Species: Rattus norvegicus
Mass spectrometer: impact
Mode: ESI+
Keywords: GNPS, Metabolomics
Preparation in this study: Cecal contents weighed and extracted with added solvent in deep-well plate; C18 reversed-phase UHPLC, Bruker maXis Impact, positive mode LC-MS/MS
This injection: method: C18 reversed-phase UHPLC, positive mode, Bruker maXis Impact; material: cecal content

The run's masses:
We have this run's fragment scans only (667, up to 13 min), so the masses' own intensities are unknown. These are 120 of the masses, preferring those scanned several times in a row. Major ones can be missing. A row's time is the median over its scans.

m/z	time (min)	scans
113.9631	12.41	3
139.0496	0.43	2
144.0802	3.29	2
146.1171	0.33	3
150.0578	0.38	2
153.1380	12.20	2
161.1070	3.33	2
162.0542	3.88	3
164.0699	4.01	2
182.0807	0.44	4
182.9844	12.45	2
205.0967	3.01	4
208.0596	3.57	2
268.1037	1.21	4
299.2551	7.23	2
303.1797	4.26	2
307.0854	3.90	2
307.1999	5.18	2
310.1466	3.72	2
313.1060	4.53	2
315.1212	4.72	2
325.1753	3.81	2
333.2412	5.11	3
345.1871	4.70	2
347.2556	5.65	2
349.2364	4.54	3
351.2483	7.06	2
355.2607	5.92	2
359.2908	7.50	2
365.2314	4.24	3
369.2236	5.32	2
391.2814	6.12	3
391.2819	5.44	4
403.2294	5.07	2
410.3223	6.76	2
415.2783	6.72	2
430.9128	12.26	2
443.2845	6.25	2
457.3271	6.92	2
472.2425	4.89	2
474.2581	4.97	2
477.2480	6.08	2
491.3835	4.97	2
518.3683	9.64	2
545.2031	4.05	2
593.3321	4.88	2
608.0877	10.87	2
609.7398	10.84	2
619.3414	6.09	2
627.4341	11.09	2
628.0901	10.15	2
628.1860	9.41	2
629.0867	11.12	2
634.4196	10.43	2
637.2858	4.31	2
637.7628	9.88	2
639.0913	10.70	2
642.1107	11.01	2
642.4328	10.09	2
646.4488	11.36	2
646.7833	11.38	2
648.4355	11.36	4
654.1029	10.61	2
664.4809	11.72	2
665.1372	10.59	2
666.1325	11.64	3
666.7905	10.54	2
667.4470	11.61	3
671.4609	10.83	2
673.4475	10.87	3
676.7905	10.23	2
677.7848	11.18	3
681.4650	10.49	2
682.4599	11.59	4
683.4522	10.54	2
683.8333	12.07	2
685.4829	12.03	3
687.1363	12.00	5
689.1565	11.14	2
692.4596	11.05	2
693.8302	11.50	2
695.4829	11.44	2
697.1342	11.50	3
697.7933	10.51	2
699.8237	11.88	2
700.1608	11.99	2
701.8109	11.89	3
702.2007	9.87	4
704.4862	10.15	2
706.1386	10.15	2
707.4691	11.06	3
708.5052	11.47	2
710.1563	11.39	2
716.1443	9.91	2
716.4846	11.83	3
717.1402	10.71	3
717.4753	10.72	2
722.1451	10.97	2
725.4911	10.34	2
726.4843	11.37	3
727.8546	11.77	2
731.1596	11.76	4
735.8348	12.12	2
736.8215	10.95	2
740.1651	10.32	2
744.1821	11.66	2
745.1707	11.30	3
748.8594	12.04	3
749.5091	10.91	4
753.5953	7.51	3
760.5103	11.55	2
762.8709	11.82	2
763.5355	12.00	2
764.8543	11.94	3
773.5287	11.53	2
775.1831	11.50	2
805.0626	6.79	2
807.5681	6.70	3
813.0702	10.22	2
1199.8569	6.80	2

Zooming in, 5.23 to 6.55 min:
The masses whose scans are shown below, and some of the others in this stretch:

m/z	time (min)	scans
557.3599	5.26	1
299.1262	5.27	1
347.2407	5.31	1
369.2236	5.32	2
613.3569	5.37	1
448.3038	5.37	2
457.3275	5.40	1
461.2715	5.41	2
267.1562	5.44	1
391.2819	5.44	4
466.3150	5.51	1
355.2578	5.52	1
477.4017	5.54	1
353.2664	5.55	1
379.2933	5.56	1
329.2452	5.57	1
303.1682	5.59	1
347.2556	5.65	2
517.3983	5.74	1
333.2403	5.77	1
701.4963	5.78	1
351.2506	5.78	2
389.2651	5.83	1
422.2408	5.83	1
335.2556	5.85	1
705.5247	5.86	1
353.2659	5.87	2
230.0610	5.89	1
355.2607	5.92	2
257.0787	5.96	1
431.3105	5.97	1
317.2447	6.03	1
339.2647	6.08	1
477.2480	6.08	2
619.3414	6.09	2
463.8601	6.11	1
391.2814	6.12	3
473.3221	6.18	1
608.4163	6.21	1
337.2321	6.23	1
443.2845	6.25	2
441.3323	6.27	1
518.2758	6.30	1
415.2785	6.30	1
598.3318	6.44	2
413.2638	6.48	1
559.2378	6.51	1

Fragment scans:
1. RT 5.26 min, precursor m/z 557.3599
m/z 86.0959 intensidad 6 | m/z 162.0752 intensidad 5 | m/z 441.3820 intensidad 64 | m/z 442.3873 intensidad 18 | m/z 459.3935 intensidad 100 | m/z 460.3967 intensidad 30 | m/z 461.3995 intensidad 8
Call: Likely formula C29H52N2O6S ([M+H]+, ion C29H53N2O6S+). Likely class: Steroids and steroid derivatives.
Fragment ions: m/z 86.0959 C5H12N+; m/z 162.0752 C6H12NO4+; m/z 441.3820 C26H53N2OS+ (C3O5 lost); m/z 459.3935 C29H51N2O2+ (H2O4S lost)
Chance of each structure for C29H52N2O6S [M+H]+: CC(CCC(=O)NCCCCCN)C1CCC2C3CCC4CC(OS(=O)(=O)O)CCC4(C)C3CC(O)C12C (in silico) 0.08; CC(CCC(=O)NCCCCCN)C1CCC2C3C(O)CC4CC(OS(=O)(=O)O)CCC4(C)C3CCC12C (in silico) 0.07; none of these 0.85

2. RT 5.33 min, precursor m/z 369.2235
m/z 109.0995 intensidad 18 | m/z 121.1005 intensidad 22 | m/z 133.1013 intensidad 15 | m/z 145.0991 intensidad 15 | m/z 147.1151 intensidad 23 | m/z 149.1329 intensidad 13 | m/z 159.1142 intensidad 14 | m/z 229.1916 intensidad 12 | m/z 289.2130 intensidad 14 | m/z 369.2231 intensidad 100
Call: A weak lead: FA 18:1;O4, C18H34O6, [M+Na]+. Another ion of the same compound would help confirm this.
Fragment ions: m/z 121.1005 C9H13+; m/z 133.1013 C10H13+; m/z 149.1329 C11H17+; m/z 289.2130 C17H30NaO2+ (CH4O4 lost); m/z 369.2231 precursor

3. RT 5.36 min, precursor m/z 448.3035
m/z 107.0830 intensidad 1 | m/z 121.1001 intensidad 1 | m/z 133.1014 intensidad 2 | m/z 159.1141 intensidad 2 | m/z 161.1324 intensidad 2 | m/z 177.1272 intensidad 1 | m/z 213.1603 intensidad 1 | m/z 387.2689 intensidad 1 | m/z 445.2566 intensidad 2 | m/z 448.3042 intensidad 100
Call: Best ion formula, uncertain: C26H42NO5+.

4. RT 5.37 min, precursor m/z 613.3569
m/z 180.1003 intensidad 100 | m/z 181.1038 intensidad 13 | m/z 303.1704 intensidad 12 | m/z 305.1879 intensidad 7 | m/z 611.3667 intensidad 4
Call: Best ion formula, uncertain: C33H49N4O7+.
Fragment ions: m/z 180.1003 C10H14NO2+

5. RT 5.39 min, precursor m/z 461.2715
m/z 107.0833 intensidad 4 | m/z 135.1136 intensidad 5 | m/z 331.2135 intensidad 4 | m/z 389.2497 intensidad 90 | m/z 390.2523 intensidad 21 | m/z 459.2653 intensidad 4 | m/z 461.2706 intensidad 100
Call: Likely formula C21H42O9 ([M+Na]+, ion C21H42NaO9+).
Fragment ions: m/z 331.2135 C17H31O6+
Chance of each structure for C21H42O9 [M+Na]+: CC(O)COC(C)COC(C)COC(C)COC(C)COC(C)COCCC(=O)O 0.24; CC(O)COC(C)COC(C)COC(C)COC(C)COC(C)COC(C)C(=O)O (in silico) 0.11; none of these 0.65

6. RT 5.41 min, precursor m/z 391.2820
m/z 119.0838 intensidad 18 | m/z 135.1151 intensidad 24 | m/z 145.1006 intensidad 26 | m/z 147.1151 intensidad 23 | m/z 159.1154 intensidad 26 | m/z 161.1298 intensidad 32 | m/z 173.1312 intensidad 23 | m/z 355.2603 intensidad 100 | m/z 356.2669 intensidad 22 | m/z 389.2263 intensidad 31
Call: Likely formula C24H38O4 ([M+H]+, ion C24H39O4+). Likely class: Steroids and steroid derivatives.
Fragment ions: m/z 119.0838 C9H11+; m/z 135.1151 C10H15+; m/z 145.1006 C11H13+; m/z 147.1151 C11H15+; m/z 159.1154 C12H15+; m/z 161.1298 C12H17+; m/z 173.1312 C13H17+; m/z 355.2603 C24H35O2+ (2 H2O lost)
Chance of each structure: CC(CCC(=O)O)C1CCC2C3CC(=O)C4CC(O)CCC4(C)C3CCC12C as [M+H]+ 0.16; 3beta,7beta-Dihydroxychol-5-en-24-oic Acid, CC(CCC(=O)O)C1CCC2C3C(O)C=C4CC(O)CCC4(C)C3CCC12C as [M+H]+ 0.06; Muricholic acid, CC(CCC(=O)O)C1CCC2C3C(O)C(O)C4CC(O)CCC4(C)C3CCC12C as [M+H-H2O]+ 0.04; 12alpha-hydroxy-3-oxo-5beta-cholan-24-oate, CC(CCC(=O)O)C1CCC2C3CCC4CC(=O)CCC4(C)C3CC(O)C12C as [M+H]+ 0.04; none of these 0.70

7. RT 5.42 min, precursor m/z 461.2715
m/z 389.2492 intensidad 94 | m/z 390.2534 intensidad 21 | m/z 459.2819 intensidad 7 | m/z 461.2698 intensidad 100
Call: [M+Na]+ of C21H42O9; a weak lead is CCCCCCOCCOCCOCCOCCOCCOCCOCCC(=O)O or something close to it. Likely class: Carboxylic acids and derivatives.
Chance of each structure for C21H42O9 [M+Na]+: CCCCCCOCCOCCOCCOCCOCCOCCOCCC(=O)O 0.38; CC(O)COC(C)COC(C)COC(C)COC(C)COC(C)COCCC(=O)O 0.17; CC(O)COC(C)COC(C)COC(C)COC(C)COC(C)COC(C)C(=O)O (in silico) 0.03; none of these 0.42

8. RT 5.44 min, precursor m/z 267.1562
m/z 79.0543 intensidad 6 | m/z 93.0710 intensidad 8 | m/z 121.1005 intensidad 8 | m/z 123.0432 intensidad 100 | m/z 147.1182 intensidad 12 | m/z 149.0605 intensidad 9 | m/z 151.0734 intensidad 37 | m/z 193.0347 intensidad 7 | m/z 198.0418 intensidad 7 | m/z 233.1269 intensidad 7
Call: Likely formula C15H22O4 ([M+H]+, ion C15H23O4+). This scan alone may not settle the call.
Fragment ions: m/z 79.0543 C6H7+ (C9H16O4 lost); m/z 93.0710 C7H9+ (C8H14O4 lost); m/z 121.1005 C9H13+ (C6H10O4 lost); m/z 123.0432 C7H7O2+ (C8H16O2 lost); m/z 149.0605 C9H9O2+ (C6H14O2 lost); m/z 151.0734 C9H11O2+ (C6H12O2 lost)

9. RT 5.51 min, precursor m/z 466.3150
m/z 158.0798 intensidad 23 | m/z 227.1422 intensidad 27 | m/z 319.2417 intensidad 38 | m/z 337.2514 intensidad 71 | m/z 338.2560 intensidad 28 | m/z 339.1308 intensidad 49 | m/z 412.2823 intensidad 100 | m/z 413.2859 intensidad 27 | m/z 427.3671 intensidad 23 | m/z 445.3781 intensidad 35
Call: Ion formula C26H44NO6+; adduct and structure open. Likely class: Steroids and steroid derivatives.
Fragment ions: m/z 158.0798 C7H12NO3+; m/z 227.1422 C16H19O+; m/z 319.2417 C24H31+; m/z 337.2514 C24H33O+; m/z 412.2823 C26H38NO3+ (3 H2O lost)

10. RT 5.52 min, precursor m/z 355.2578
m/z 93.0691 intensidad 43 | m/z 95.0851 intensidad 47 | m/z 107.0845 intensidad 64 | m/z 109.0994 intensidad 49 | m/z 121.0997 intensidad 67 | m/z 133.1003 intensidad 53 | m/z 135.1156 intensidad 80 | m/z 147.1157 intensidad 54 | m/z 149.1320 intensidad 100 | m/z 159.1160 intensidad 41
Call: Ion formula C24H35O2+; adduct and structure open. Likely class: Steroids and steroid derivatives.
Fragment ions: m/z 93.0691 C7H9+; m/z 95.0851 C7H11+; m/z 107.0845 C8H11+; m/z 109.0994 C8H13+; m/z 121.0997 C9H13+; m/z 133.1003 C10H13+; m/z 135.1156 C10H15+; m/z 147.1157 C11H15+; m/z 149.1320 C11H17+; m/z 159.1160 C12H15+ (C12H20O2 lost)

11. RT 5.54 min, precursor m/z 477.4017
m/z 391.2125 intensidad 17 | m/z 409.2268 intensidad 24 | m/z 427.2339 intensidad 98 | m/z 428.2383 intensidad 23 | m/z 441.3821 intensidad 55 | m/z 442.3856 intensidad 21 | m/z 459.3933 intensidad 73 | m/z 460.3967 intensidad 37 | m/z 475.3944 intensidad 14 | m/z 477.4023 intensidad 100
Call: Best ion formula, uncertain: C29H53N2O3+.

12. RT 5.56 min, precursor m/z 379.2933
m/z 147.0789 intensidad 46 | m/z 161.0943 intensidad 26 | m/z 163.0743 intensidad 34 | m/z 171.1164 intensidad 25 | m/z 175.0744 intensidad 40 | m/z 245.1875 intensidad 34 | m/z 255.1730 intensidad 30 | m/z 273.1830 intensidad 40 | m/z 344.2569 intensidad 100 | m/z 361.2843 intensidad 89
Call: Best ion formula, uncertain: C22H39N2O3+.
Fragment ions: m/z 147.0789 C10H11O+; m/z 161.0943 C11H13O+; m/z 163.0743 C10H11O2+; m/z 171.1164 C13H15+; m/z 175.0744 C11H11O2+; m/z 344.2569 C22H34NO2+ (H2O + NH3 lost); m/z 361.2843 C22H37N2O2+ (H2O lost)

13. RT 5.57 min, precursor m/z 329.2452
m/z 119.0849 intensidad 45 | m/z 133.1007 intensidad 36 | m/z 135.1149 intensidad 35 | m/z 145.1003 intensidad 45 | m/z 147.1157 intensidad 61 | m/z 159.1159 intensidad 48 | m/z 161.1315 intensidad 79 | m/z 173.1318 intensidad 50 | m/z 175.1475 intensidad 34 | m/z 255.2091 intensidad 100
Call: Ion formula C22H33O2+; adduct and structure open. Likely class: Steroids and steroid derivatives.
Fragment ions: m/z 119.0849 C9H11+; m/z 133.1007 C10H13+ (C12H20O2 lost); m/z 135.1149 C10H15+ (C12H18O2 lost); m/z 145.1003 C11H13+ (C11H20O2 lost); m/z 147.1157 C11H15+ (C11H18O2 lost); m/z 159.1159 C12H15+ (C10H18O2 lost); m/z 161.1315 C12H17+ (C10H16O2 lost); m/z 173.1318 C13H17+ (C9H16O2 lost); m/z 175.1475 C13H19+ (C9H14O2 lost); m/z 255.2091 C19H27+ (C3H6O2 lost)

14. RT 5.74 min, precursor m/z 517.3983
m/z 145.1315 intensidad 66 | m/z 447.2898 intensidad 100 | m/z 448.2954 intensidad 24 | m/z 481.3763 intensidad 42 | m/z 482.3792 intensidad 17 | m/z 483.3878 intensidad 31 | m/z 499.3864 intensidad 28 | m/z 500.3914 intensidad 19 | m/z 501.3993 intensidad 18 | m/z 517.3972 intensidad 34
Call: Best ion formula, uncertain: C31H53N2O4+.
Fragment ions: m/z 145.1315 C7H17N2O+; m/z 481.3763 C31H49N2O2+ (2 H2O lost); m/z 499.3864 C31H51N2O3+ (H2O lost); m/z 517.3972 precursor

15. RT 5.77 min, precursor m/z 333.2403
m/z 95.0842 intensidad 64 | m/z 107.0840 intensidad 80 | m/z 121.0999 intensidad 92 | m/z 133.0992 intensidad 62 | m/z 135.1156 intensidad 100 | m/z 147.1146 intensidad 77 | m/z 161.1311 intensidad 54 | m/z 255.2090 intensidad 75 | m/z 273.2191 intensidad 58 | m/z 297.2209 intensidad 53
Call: Ion formula C21H33O3+; adduct and structure open.
Fragment ions: m/z 95.0842 C7H11+; m/z 107.0840 C8H11+; m/z 121.0999 C9H13+; m/z 133.0992 C10H13+; m/z 135.1156 C10H15+ (C11H18O3 lost); m/z 147.1146 C11H15+ (C10H18O3 lost); m/z 161.1311 C12H17+ (C9H16O3 lost); m/z 255.2090 C19H27+ (C2H6O3 lost); m/z 273.2191 C19H29O+ (C2H4O2 lost); m/z 297.2209 C21H29O+ (2 H2O lost)

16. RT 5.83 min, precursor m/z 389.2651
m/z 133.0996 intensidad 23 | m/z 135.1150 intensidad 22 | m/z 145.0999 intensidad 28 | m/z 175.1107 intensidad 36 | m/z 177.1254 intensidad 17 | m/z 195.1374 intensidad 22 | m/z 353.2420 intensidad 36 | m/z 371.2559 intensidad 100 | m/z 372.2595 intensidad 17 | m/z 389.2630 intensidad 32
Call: Ion formula C24H37O4+; adduct and structure open. Likely class: Steroids and steroid derivatives.
Fragment ions: m/z 133.0996 C10H13+; m/z 135.1150 C10H15+; m/z 145.0999 C11H13+; m/z 175.1107 C12H15O+; m/z 177.1254 C12H17O+; m/z 195.1374 C12H19O2+ (C12H18O2 lost); m/z 353.2420 C24H33O2+ (2 H2O lost); m/z 371.2559 C24H35O3+ (H2O lost); m/z 389.2630 precursor
Chance of each structure for C24H36O4 [M+H]+: 3,6-Diketocholanic acid, CC(CCC(=O)O)C1CCC2C3CC(=O)C4CC(=O)CCC4(C)C3CCC12C 0.08; 3beta-Hydroxy-7-oxochol-5-en-24-oic Acid, CC(CCC(=O)O)C1CCC2C3C(=O)C=C4CC(O)CCC4(C)C3CCC12C 0.04; none of these 0.88

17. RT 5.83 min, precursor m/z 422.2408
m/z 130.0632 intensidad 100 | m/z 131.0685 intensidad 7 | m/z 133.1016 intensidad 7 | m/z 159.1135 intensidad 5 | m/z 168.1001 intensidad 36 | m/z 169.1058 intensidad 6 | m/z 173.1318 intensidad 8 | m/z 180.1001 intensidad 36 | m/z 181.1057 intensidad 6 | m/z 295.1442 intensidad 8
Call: Likely formula C25H31N3O3 ([M+H]+, ion C25H32N3O3+).
Fragment ions: m/z 130.0632 C9H8N+; m/z 133.1016 C10H13+; m/z 159.1135 C7H15N2O2+; m/z 168.1001 C9H14NO2+; m/z 173.1318 C13H17+; m/z 180.1001 C10H14NO2+

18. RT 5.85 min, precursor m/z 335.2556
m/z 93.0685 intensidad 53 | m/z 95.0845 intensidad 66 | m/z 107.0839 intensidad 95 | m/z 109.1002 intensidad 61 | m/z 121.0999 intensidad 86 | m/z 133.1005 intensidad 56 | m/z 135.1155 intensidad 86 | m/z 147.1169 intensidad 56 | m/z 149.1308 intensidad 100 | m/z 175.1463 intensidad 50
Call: Ion formula C21H35O3+; adduct and structure open.
Fragment ions: m/z 93.0685 C7H9+; m/z 95.0845 C7H11+; m/z 107.0839 C8H11+; m/z 109.1002 C8H13+; m/z 121.0999 C9H13+; m/z 133.1005 C10H13+; m/z 135.1155 C10H15+; m/z 147.1169 C11H15+ (C10H20O3 lost); m/z 149.1308 C11H17+ (C10H18O3 lost); m/z 175.1463 C13H19+ (C8H16O3 lost)

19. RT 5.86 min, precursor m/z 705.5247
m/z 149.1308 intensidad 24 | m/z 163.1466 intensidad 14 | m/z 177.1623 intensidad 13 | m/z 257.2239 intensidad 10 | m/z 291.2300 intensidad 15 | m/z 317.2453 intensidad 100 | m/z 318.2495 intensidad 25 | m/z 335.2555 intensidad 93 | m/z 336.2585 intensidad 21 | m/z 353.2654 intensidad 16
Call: Ion formula C42H73O8+; adduct and structure open.
Fragment ions: m/z 149.1308 C11H17+; m/z 163.1466 C12H19+; m/z 177.1623 C13H21+; m/z 257.2239 C19H29+; m/z 291.2300 C19H31O2+; m/z 317.2453 C21H33O2+; m/z 335.2555 C21H35O3+; m/z 353.2654 C21H37O4+

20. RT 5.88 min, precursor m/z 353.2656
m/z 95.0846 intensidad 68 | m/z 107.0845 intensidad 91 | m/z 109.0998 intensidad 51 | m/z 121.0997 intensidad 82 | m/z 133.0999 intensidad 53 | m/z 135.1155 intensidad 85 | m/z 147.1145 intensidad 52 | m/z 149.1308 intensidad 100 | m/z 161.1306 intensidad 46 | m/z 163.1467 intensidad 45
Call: Ion formula C21H37O4+; adduct and structure open.
Fragment ions: m/z 95.0846 C7H11+; m/z 107.0845 C8H11+; m/z 109.0998 C8H13+; m/z 121.0997 C9H13+; m/z 133.0999 C10H13+; m/z 135.1155 C10H15+; m/z 147.1145 C11H15+; m/z 149.1308 C11H17+; m/z 161.1306 C12H17+ (C9H20O4 lost); m/z 163.1467 C12H19+ (C9H18O4 lost)

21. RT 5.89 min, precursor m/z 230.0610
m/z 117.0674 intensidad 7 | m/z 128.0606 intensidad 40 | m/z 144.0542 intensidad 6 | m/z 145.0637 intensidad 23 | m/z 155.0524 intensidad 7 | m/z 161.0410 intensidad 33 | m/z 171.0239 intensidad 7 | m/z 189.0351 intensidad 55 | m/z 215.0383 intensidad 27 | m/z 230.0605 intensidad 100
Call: Ion formula C13H12NOS+; adduct and structure open.
Fragment ions: m/z 145.0637 C10H9O+ (C3H3NS lost); m/z 161.0410 C10H9S+ (C3H3NO lost); m/z 171.0239 C11H7S+ (C2H5NO lost); m/z 189.0351 C11H9OS+ (C2H3N lost); m/z 230.0605 precursor

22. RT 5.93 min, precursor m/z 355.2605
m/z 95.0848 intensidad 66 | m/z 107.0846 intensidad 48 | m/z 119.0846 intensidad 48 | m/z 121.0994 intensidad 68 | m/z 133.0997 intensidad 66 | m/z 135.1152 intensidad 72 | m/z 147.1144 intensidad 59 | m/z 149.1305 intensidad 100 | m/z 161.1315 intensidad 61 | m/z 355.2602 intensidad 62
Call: Ion formula C24H35O2+; adduct and structure open. Likely class: Steroids and steroid derivatives.
Fragment ions: m/z 95.0848 C7H11+; m/z 107.0846 C8H11+; m/z 119.0846 C9H11+; m/z 121.0994 C9H13+; m/z 133.0997 C10H13+; m/z 135.1152 C10H15+; m/z 147.1144 C11H15+; m/z 149.1305 C11H17+; m/z 161.1315 C12H17+ (C12H18O2 lost); m/z 355.2602 precursor

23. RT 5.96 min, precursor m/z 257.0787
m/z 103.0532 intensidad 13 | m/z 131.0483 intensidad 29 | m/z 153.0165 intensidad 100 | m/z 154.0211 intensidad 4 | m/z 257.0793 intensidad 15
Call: [M+H]+, C15H12O4, O=C1CC(c2ccccc2)Oc2cc(O)cc(O)c21, Pinocembrin [level 2] No standard was run, so an isomer is possible. Belongs to Phenylpropanoids and polyketides / Flavonoids.
Fragment ions: m/z 103.0532 C8H7+ (C7H6O4 lost); m/z 131.0483 C9H7O+ (C6H6O3 lost); m/z 153.0165 C7H5O4+ (C8H8 lost); m/z 257.0793 precursor

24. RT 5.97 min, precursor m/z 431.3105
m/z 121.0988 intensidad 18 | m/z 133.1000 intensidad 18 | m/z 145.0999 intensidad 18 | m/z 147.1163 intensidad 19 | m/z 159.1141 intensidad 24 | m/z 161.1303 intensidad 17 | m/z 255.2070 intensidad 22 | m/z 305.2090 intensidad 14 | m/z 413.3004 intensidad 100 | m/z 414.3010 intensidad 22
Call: Likely CC(CCCC(CO)C(=O)O)C1CCC2C3C(O)CC4CC(O)CCC4(C)C3CC(O)C12C or a close isomer (C27H46O6, [M+H-2H2O]+). Likely class: Steroids and steroid derivatives.
Fragment ions: m/z 121.0988 C9H13+; m/z 133.1000 C10H13+; m/z 145.0999 C11H13+; m/z 147.1163 C11H15+; m/z 161.1303 C12H17+; m/z 255.2070 C19H27+ (C8H16O4 lost); m/z 305.2090 C19H29O3+ (C8H14O lost); m/z 413.3004 C27H41O3+ (H2O lost)
Chance of each structure for C27H46O6 [M+H-2H2O]+: CC(CCCC(CO)C(=O)O)C1CCC2C3C(O)CC4CC(O)CCC4(C)C3CC(O)C12C 0.31; CC(CCC(O)C(C)C(=O)O)C1CCC2C3C(O)CC4CC(O)CCC4(C)C3CC(O)C12C 0.07; CC(CC(O)CC(C)C1CCC2C3C(O)CC4CC(O)CCC4(C)C3CC(O)C12C)C(=O)O 0.04; none of these 0.58

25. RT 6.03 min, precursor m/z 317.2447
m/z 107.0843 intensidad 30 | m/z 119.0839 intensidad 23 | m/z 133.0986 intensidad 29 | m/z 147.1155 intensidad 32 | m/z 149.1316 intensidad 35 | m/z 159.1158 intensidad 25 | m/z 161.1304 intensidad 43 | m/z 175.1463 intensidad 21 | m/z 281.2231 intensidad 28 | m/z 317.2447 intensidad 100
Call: Likely formula C21H32O2 ([M+H]+, ion C21H33O2+). Likely class: Steroids and steroid derivatives.
Fragment ions: m/z 107.0843 C8H11+; m/z 119.0839 C9H11+ (C12H22O2 lost); m/z 147.1155 C11H15+ (C10H18O2 lost); m/z 149.1316 C11H17+ (C10H16O2 lost); m/z 159.1158 C12H15+ (C9H18O2 lost); m/z 161.1304 C12H17+ (C9H16O2 lost); m/z 175.1463 C13H19+ (C8H14O2 lost); m/z 281.2231 C21H29+ (2 H2O lost); m/z 317.2447 precursor

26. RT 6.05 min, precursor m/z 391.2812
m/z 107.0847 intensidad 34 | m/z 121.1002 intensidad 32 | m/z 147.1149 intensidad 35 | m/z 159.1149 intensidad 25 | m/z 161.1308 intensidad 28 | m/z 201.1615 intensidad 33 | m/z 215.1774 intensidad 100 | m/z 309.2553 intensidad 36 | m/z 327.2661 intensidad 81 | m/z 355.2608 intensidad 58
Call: Likely formula C24H38O4 ([M+H]+, ion C24H39O4+). Likely class: Steroids and steroid derivatives. This scan alone may not settle the call.
Fragment ions: m/z 107.0847 C8H11+; m/z 121.1002 C9H13+; m/z 147.1149 C11H15+; m/z 159.1149 C12H15+; m/z 161.1308 C12H17+; m/z 201.1615 C15H21+ (C9H18O4 lost); m/z 215.1774 C16H23+ (C8H16O4 lost); m/z 309.2553 C23H33+; m/z 327.2661 C23H35O+ (CH2O2 + H2O lost); m/z 355.2608 C24H35O2+ (2 H2O lost)
Chance of each structure for C24H38O4 [M+H]+: CC(CCC(=O)O)C1CCC2C3CC(=O)C4CC(O)CCC4(C)C3CCC12C 0.08; 3beta,7beta-Dihydroxychol-5-en-24-oic Acid, CC(CCC(=O)O)C1CCC2C3C(O)C=C4CC(O)CCC4(C)C3CCC12C 0.05; none of these 0.87

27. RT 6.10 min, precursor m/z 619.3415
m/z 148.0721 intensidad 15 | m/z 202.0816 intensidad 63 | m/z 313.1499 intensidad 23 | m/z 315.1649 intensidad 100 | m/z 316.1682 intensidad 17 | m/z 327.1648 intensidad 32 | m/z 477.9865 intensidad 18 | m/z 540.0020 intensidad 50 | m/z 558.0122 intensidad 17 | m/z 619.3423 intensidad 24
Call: Likely Stercobilinogen, CCC1C(=O)NC(Cc2[nH]c(Cc3[nH]c(CC4NC(=O)C(C)C4CC)c(C)c3CCC(=O)O)c(CCC(=O)O)c2C)C1C (C33H48N4O6, [M+Na]+).
Chance of each structure for C33H48N4O6 [M+Na]+: Stercobilinogen, CCC1C(=O)NC(Cc2[nH]c(Cc3[nH]c(CC4NC(=O)C(C)C4CC)c(C)c3CCC(=O)O)c(CCC(=O)O)c2C)C1C 0.71; none of these 0.29

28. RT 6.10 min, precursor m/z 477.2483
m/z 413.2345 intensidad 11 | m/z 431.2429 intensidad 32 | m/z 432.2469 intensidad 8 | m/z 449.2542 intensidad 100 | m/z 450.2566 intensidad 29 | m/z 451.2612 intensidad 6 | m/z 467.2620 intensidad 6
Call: Precursor loses CO to 449.2542, CH2O2 to 431.2429, CH2O2 + H2O to 413.2345.

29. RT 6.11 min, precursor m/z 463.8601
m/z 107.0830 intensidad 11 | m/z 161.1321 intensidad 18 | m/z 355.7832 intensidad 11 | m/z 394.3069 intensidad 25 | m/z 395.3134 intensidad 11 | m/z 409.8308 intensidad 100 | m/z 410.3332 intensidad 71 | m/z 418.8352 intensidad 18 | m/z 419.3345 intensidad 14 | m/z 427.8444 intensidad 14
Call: Precursor loses CH3NO to 418.8352, 3 H2O to 409.8308.

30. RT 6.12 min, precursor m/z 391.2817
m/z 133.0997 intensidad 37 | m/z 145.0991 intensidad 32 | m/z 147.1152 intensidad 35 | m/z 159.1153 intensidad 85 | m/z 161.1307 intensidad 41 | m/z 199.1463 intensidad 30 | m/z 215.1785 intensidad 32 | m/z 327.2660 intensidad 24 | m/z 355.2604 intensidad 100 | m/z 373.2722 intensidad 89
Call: Likely formula C24H38O4 ([M+H]+, ion C24H39O4+). Likely class: Steroids and steroid derivatives.
Fragment ions: m/z 133.0997 C10H13+; m/z 145.0991 C11H13+; m/z 147.1152 C11H15+; m/z 159.1153 C12H15+; m/z 161.1307 C12H17+; m/z 199.1463 C15H19+ (C9H20O4 lost); m/z 215.1785 C16H23+ (C8H16O4 lost); m/z 327.2660 C23H35O+ (CH2O2 + H2O lost); m/z 355.2604 C24H35O2+ (2 H2O lost); m/z 373.2722 C24H37O3+ (H2O lost)

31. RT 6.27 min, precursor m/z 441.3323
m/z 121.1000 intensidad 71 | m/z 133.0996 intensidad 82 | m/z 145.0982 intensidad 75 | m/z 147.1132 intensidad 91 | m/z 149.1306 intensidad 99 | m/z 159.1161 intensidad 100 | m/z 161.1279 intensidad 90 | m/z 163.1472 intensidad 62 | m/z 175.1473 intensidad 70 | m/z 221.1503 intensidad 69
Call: Ion formula C29H45O3+; adduct and structure open.
Fragment ions: m/z 121.1000 C9H13+; m/z 133.0996 C10H13+; m/z 149.1306 C11H17+; m/z 159.1161 C12H15+; m/z 163.1472 C12H19+; m/z 175.1473 C13H19+; m/z 221.1503 C14H21O2+

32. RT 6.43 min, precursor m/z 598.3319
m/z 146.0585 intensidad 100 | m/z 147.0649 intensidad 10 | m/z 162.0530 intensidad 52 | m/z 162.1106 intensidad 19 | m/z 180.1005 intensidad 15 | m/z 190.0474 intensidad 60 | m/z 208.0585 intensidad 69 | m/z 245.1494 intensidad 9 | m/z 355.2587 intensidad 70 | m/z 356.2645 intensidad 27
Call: Formula candidates: C32H49NNaO8+, score 0.09.

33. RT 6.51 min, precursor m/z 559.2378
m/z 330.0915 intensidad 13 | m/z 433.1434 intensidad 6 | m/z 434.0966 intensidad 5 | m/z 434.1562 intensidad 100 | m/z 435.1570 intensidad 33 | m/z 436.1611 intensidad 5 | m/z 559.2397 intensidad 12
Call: Formula candidates: C30H36N2NaO7+, score 0.11.

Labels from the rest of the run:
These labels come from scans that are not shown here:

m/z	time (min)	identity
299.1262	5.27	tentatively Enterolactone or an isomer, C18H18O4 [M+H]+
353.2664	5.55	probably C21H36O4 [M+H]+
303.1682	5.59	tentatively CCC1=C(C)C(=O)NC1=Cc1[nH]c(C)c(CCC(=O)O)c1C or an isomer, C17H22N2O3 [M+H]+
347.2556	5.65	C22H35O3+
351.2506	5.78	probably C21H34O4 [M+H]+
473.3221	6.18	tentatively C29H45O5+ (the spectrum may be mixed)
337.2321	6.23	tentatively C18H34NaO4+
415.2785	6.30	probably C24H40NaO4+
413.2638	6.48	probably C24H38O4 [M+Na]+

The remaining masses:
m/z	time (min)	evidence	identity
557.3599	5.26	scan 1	probably C29H52N2O6S [M+H]+
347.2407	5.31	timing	probably [M+H]+ of the molecule that gives 369.2236 (tentatively FA 18:1;O4)
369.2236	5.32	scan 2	tentatively FA 18:1;O4, C18H34O6 [M+Na]+
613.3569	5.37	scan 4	tentatively C33H49N4O7+
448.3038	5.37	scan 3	tentatively C26H42NO5+
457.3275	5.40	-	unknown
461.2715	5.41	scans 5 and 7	tentatively CCCCCCOCCOCCOCCOCCOCCOCCOCCC(=O)O or an isomer, C21H42O9 [M+Na]+, usually a lab contaminant
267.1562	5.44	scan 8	probably C15H22O4 [M+H]+
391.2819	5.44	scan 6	probably C24H38O4 [M+H]+
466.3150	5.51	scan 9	C26H44NO6+
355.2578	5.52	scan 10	C24H35O2+
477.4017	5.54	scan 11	tentatively C29H53N2O3+
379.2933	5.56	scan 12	tentatively C22H39N2O3+
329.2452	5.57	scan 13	C22H33O2+
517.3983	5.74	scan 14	tentatively C31H53N2O4+
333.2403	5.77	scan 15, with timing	probably [M+H-H2O]+ of the molecule that gives 351.2506 (C21H34O4)
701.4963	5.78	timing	probably [2M+H]+ of the molecule that gives 351.2506 (C21H34O4)
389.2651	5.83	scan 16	C24H37O4+
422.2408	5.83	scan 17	probably C25H31N3O3 [M+H]+
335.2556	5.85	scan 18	C21H35O3+
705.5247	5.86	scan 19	C42H73O8+
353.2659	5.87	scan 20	C21H37O4+
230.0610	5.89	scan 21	C13H12NOS+
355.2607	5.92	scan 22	C24H35O2+
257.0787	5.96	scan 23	putatively Pinocembrin, C15H12O4 [M+H]+
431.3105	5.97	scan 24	likely CC(CCCC(CO)C(=O)O)C1CCC2C3C(O)CC4CC(O)CCC4(C)C3CC(O)C12C or an isomer, C27H46O6 [M+H-2H2O]+
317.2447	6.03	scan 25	probably C21H32O2 [M+H]+
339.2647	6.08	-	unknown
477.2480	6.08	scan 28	unknown
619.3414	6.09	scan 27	likely Stercobilinogen, C33H48N4O6 [M+Na]+
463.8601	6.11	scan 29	unknown
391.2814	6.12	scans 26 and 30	probably C24H38O4 [M+H]+
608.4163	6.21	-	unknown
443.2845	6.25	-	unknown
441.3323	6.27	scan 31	C29H45O3+
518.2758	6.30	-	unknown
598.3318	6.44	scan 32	unknown
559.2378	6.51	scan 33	unknown

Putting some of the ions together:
- At 5.32 min, 2 masses probably come from one molecule, tentatively FA 18:1;O4 (C18H34O6): 369.2236 [M+Na]+ and 347.2407 [M+H]+.
- At 5.78 min, 3 masses probably come from one molecule, C21H34O4: 351.2506 [M+H]+, 333.2403 [M+H-H2O]+ and 701.4963 [2M+H]+.